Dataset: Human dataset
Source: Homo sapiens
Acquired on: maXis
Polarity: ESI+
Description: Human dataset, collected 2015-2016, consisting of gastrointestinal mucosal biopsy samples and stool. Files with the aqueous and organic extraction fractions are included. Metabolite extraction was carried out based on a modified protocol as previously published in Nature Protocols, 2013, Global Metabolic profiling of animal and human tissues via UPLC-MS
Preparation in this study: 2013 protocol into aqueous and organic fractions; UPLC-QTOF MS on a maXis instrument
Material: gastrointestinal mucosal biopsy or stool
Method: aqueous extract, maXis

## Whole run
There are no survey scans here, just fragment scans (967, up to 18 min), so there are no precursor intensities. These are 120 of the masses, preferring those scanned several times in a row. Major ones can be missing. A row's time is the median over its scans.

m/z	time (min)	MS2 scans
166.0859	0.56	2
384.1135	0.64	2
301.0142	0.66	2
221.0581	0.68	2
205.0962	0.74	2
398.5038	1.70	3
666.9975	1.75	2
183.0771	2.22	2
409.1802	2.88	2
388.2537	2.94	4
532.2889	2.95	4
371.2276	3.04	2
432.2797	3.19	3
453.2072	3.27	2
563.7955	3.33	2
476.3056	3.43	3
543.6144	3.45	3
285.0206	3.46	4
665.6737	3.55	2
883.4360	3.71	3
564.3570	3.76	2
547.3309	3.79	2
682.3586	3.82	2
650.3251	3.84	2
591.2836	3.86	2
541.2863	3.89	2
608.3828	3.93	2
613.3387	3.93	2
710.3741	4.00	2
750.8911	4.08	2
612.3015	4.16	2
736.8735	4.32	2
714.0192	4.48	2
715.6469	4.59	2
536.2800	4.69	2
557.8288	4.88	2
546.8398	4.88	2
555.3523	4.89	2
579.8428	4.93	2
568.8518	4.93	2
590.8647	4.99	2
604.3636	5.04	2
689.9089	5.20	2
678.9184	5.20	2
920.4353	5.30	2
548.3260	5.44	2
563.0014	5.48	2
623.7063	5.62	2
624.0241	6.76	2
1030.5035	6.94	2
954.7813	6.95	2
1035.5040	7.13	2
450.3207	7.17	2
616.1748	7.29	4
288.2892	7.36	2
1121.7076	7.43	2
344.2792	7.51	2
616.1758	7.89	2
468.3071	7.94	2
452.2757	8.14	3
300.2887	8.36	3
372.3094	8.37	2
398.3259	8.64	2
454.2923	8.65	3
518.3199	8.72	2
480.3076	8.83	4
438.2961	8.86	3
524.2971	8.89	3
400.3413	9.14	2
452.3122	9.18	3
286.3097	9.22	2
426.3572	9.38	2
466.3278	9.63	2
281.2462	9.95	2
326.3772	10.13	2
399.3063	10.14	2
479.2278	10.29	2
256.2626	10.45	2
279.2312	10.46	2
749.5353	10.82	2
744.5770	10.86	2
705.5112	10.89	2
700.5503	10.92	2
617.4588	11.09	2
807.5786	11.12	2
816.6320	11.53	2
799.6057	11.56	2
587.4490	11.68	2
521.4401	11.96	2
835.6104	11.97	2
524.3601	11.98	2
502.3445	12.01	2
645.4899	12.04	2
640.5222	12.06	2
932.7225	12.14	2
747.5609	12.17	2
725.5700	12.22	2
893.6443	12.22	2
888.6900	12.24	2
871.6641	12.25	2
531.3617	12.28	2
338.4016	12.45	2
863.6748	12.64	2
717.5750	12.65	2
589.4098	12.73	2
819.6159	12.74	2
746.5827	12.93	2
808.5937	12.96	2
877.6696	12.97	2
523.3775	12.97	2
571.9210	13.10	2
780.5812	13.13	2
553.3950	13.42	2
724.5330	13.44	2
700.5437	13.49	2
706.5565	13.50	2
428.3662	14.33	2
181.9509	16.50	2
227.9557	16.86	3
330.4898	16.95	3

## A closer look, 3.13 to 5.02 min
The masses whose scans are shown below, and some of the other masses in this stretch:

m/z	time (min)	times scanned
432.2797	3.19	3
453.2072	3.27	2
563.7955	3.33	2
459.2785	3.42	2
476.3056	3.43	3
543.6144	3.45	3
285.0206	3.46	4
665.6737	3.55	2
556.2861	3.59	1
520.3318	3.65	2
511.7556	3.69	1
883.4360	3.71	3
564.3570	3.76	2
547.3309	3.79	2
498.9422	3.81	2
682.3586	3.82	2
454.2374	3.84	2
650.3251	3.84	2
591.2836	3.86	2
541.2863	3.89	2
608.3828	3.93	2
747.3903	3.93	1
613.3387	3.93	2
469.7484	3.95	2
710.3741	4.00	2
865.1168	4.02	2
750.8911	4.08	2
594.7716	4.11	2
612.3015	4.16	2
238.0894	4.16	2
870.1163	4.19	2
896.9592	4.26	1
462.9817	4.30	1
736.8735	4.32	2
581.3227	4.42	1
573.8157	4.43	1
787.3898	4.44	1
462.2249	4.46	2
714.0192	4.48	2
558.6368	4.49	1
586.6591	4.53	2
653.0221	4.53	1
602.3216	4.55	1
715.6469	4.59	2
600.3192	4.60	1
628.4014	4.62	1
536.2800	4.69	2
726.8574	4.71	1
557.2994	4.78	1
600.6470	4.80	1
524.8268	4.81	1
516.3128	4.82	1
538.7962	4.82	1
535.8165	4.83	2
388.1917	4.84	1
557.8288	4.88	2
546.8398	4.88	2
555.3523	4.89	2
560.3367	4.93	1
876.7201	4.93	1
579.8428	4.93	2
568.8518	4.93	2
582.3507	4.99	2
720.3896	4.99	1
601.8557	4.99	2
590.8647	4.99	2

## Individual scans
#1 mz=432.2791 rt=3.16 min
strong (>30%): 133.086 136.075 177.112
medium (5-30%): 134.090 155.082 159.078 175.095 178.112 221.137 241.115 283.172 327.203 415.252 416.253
The ion is C18H42NO10+. (p = 0.94).
Peaks: 415.252 = C18H39O10+ loss of NH3; 221.137 = C10H21O5+; 177.112 = C8H17O4+; 175.095 = C8H15O4+; 136.075 = C8H10NO+; 133.086 = C6H13O3+

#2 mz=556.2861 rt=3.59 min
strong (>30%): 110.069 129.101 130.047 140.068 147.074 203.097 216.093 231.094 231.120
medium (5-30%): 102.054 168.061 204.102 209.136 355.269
Low-mass fragments fit 102.054 C4H8NO2+. No confident formula. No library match.

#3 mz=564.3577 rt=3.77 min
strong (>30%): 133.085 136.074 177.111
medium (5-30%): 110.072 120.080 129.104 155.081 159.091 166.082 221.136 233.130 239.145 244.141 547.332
Tentative composition C24H54NO13+. (p = 0.76). Likely class: Organooxygen compounds.
Peaks: 547.332 = C24H51O13+ loss of NH3; 233.130 = C18H17+; 177.111 = C8H17O4+; 133.085 = C6H13O3+

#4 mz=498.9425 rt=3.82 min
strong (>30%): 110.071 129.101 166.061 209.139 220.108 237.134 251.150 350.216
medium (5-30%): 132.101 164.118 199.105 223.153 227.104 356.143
No confident formula. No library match.

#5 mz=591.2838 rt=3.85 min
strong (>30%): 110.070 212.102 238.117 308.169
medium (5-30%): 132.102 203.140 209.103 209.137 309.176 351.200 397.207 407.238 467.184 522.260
No confident formula. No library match.

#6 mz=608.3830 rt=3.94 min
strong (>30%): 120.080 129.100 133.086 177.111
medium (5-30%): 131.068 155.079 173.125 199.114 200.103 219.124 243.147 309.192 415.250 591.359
Tentative composition C26H58NO14+. (p = 0.85). Likely class: Organooxygen compounds.
Peaks: 591.359 = C26H55O14+ loss of NH3; 415.250 = C18H39O10+; 177.111 = C8H17O4+; 133.086 = C6H13O3+

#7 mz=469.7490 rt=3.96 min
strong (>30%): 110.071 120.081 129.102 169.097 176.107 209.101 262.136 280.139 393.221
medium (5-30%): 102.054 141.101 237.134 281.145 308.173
Low-mass fragments fit 120.081 C8H10N+, 102.054 C4H8NO2+. Possible markers: 120.081 (phenylalanine immonium). No confident formula. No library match.

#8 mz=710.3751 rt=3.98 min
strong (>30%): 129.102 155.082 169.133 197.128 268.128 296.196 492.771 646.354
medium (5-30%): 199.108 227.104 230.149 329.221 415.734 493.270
Mass differences fit CH2O2 + H2O to 646.354. No confident formula. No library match.

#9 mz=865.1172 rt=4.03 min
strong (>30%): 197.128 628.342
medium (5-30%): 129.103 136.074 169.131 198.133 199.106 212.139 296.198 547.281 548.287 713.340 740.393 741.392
Low-mass fragments fit 129.103 C6H13N2O+. No confident formula. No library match.

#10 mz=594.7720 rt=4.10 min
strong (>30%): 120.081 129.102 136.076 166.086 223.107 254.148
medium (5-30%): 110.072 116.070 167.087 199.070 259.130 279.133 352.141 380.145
Low-mass fragments fit 120.081 C8H10N+, 116.070 C5H10NO2+. Possible markers: 120.081 (phenylalanine immonium). No confident formula. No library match.

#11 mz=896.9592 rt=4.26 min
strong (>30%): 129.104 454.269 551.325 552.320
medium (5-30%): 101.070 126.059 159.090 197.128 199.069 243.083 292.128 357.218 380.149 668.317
Low-mass fragments fit 101.070 C4H9N2O+. No confident formula. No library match.

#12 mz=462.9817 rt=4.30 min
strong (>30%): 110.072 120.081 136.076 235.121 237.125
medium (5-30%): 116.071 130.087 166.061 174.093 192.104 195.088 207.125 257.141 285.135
Low-mass fragments fit 136.076 C8H10NO+, 130.087 C6H12NO2+, 120.081 C8H10N+, 116.071 C5H10NO2+. Possible markers: 136.076 (tyrosine immonium), 120.081 (phenylalanine immonium). No confident formula. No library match.

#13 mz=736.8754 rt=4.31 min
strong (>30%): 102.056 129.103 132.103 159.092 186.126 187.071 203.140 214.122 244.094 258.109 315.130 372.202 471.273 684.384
Low-mass fragments fit 132.103 C6H14NO2+, 129.103 C6H13N2O+. No confident formula. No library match.

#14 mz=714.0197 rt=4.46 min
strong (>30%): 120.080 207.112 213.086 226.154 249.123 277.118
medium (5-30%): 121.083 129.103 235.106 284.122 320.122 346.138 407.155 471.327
Low-mass fragments fit 120.080 C8H10N+. Possible markers: 120.080 (phenylalanine immonium). No confident formula. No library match.

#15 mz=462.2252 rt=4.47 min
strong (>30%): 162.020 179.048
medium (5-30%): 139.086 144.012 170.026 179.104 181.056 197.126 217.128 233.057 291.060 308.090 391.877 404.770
Tentative composition C20H36N3O7S+. (p = 0.54). Likely class: Carboxylic acids and derivatives.
Peaks: 308.090 = C10H18N3O6S+; 170.026 = C7H8NO2S+; 162.020 = C5H8NO3S+; 144.012 = C5H6NO2S+; 139.086 = C7H11N2O+

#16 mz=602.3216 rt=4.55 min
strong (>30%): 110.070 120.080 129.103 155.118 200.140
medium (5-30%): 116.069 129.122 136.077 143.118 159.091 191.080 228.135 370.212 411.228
Low-mass fragments fit 129.103 C6H13N2O+, 120.080 C8H10N+, 116.069 C5H10NO2+. Possible markers: 120.080 (phenylalanine immonium). No confident formula. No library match.

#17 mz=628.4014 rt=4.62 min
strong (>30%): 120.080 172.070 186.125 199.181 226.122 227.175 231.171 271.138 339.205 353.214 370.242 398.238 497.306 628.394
C29H54N7O8+; most likely C29H53N7O8 as [M+H]+. No structure assigned. (p = 0.94).
Peaks: 628.394 = precursor; 339.205 = C21H27N2O2+; 231.171 = C11H23N2O3+; 227.175 = C12H23N2O2+; 226.122 = C15H16NO+; 199.181 = C11H23N2O+; 120.080 = C8H10N+

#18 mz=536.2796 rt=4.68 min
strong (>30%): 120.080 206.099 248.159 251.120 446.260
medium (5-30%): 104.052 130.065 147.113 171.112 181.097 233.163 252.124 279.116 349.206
Low-mass fragments fit 130.065 C9H8N+, 120.080 C8H10N+. Possible markers: 120.080 (phenylalanine immonium). No confident formula. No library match.

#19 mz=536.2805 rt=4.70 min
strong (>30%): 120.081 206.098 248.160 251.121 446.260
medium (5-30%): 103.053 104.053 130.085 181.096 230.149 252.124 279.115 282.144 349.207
Tentative composition C28H42NO9+. The call may need more than this one scan.

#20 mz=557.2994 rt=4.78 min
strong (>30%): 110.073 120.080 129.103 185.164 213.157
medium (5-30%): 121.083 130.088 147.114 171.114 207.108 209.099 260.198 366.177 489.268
Low-mass fragments fit 120.080 C8H10N+. Possible markers: 120.080 (phenylalanine immonium). No confident formula. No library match.

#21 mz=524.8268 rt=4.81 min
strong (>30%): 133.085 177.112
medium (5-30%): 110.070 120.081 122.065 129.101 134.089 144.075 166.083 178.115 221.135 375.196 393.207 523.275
Low-mass fragments fit 144.075 C5H10N3O2+, 120.081 C8H10N+. No confident formula. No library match.

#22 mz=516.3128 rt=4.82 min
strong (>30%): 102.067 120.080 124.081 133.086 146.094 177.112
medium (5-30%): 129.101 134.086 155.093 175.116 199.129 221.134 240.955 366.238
Low-mass fragments fit 120.080 C8H10N+. Possible markers: 120.080 (phenylalanine immonium). No confident formula. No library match.

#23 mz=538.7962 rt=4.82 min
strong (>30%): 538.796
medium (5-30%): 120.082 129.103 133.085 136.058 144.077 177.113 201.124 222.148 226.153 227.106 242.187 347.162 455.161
Low-mass fragments fit 120.082 C8H10N+. Possible markers: 120.082 (phenylalanine immonium). No confident formula. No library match.

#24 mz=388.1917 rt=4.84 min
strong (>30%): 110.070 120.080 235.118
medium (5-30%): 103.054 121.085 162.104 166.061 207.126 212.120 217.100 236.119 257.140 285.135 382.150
Low-mass fragments fit 120.080 C8H10N+, 103.054 C8H7+. Possible markers: 120.080 (phenylalanine immonium). No confident formula. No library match.

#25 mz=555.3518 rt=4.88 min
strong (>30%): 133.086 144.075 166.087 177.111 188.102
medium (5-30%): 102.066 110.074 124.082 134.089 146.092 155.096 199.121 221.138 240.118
Low-mass fragments fit 144.075 C5H10N3O2+. No confident formula. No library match.

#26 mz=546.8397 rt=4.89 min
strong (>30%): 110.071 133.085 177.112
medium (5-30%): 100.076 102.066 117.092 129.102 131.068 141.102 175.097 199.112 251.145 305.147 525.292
Low-mass fragments fit 117.092 C6H13O2+. No confident formula. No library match.

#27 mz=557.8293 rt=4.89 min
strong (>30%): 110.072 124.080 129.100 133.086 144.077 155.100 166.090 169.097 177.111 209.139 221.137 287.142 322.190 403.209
No confident formula. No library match.

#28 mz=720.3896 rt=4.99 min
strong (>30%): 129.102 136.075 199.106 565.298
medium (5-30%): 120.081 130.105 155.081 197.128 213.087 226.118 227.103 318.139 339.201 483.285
Low-mass fragments fit 120.081 C8H10N+. Possible markers: 120.081 (phenylalanine immonium). No confident formula. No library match.

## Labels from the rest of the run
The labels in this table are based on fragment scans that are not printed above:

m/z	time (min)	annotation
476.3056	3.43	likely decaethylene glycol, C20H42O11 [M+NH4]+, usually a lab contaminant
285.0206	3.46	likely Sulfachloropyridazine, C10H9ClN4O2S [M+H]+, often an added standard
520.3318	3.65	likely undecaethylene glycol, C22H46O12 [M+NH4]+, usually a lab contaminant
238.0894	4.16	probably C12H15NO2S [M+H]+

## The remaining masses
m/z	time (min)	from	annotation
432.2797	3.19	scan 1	C18H42NO10+, in a PEG-type series, so probably a contaminant
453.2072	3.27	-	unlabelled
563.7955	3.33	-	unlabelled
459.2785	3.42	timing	probably [M+H]+ of the molecule that gives 476.3056 (likely decaethylene glycol), usually a lab contaminant
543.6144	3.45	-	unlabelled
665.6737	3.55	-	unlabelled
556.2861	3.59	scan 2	unlabelled
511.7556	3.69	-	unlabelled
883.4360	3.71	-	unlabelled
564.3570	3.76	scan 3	tentatively C24H54NO13+, in a PEG-type series, so probably a contaminant
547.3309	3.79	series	probably an ethoxylated polymer, one of a series 44.026 Da apart in neutral mass
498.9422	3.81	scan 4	unlabelled
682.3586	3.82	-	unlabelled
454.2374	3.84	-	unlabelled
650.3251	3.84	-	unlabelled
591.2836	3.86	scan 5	unlabelled
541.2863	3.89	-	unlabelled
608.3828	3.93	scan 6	tentatively C26H58NO14+, in a PEG-type series, so probably a contaminant
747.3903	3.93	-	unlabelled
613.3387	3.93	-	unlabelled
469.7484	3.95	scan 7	unlabelled
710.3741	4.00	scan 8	unlabelled
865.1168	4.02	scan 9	unlabelled
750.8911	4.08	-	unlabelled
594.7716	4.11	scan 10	unlabelled
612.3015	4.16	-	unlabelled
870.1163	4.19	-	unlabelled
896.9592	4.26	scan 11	unlabelled
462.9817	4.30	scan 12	unlabelled
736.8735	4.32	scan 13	unlabelled
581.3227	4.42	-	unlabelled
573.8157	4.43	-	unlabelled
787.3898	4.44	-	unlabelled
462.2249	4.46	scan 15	tentatively C20H36N3O7S+
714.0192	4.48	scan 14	unlabelled
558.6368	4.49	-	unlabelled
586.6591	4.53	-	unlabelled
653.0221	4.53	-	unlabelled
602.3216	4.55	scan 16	unlabelled
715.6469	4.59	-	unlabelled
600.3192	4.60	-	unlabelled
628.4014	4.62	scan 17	probably C29H53N7O8 [M+H]+
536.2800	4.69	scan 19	tentatively C28H42NO9+
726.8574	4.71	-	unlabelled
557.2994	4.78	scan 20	unlabelled
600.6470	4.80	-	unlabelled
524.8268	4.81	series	probably an ethoxylated polymer, one of a series 44.026 Da apart in neutral mass
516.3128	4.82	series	probably an ethoxylated polymer, one of a series 44.026 Da apart in neutral mass
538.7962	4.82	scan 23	unlabelled
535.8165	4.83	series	probably an ethoxylated polymer, one of a series 44.026 Da apart in neutral mass
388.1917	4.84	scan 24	unlabelled
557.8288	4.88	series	probably an ethoxylated polymer, one of a series 44.026 Da apart in neutral mass
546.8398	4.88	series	probably an ethoxylated polymer, one of a series 44.026 Da apart in neutral mass
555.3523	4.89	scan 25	unlabelled
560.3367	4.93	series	probably an ethoxylated polymer, one of a series 44.026 Da apart in neutral mass
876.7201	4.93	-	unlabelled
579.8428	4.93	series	probably an ethoxylated polymer, one of a series 44.026 Da apart in neutral mass
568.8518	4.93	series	probably an ethoxylated polymer, one of a series 44.026 Da apart in neutral mass
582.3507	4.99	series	probably an ethoxylated polymer, one of a series 44.026 Da apart in neutral mass
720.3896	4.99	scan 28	unlabelled
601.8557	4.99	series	probably an ethoxylated polymer, one of a series 44.026 Da apart in neutral mass
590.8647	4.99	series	probably an ethoxylated polymer, one of a series 44.026 Da apart in neutral mass

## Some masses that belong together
- At 3.43 min, 2 masses probably come from one molecule, likely decaethylene glycol (C20H42O11), usually a lab contaminant: 476.3056 [M+NH4]+ and 459.2785 [M+H]+.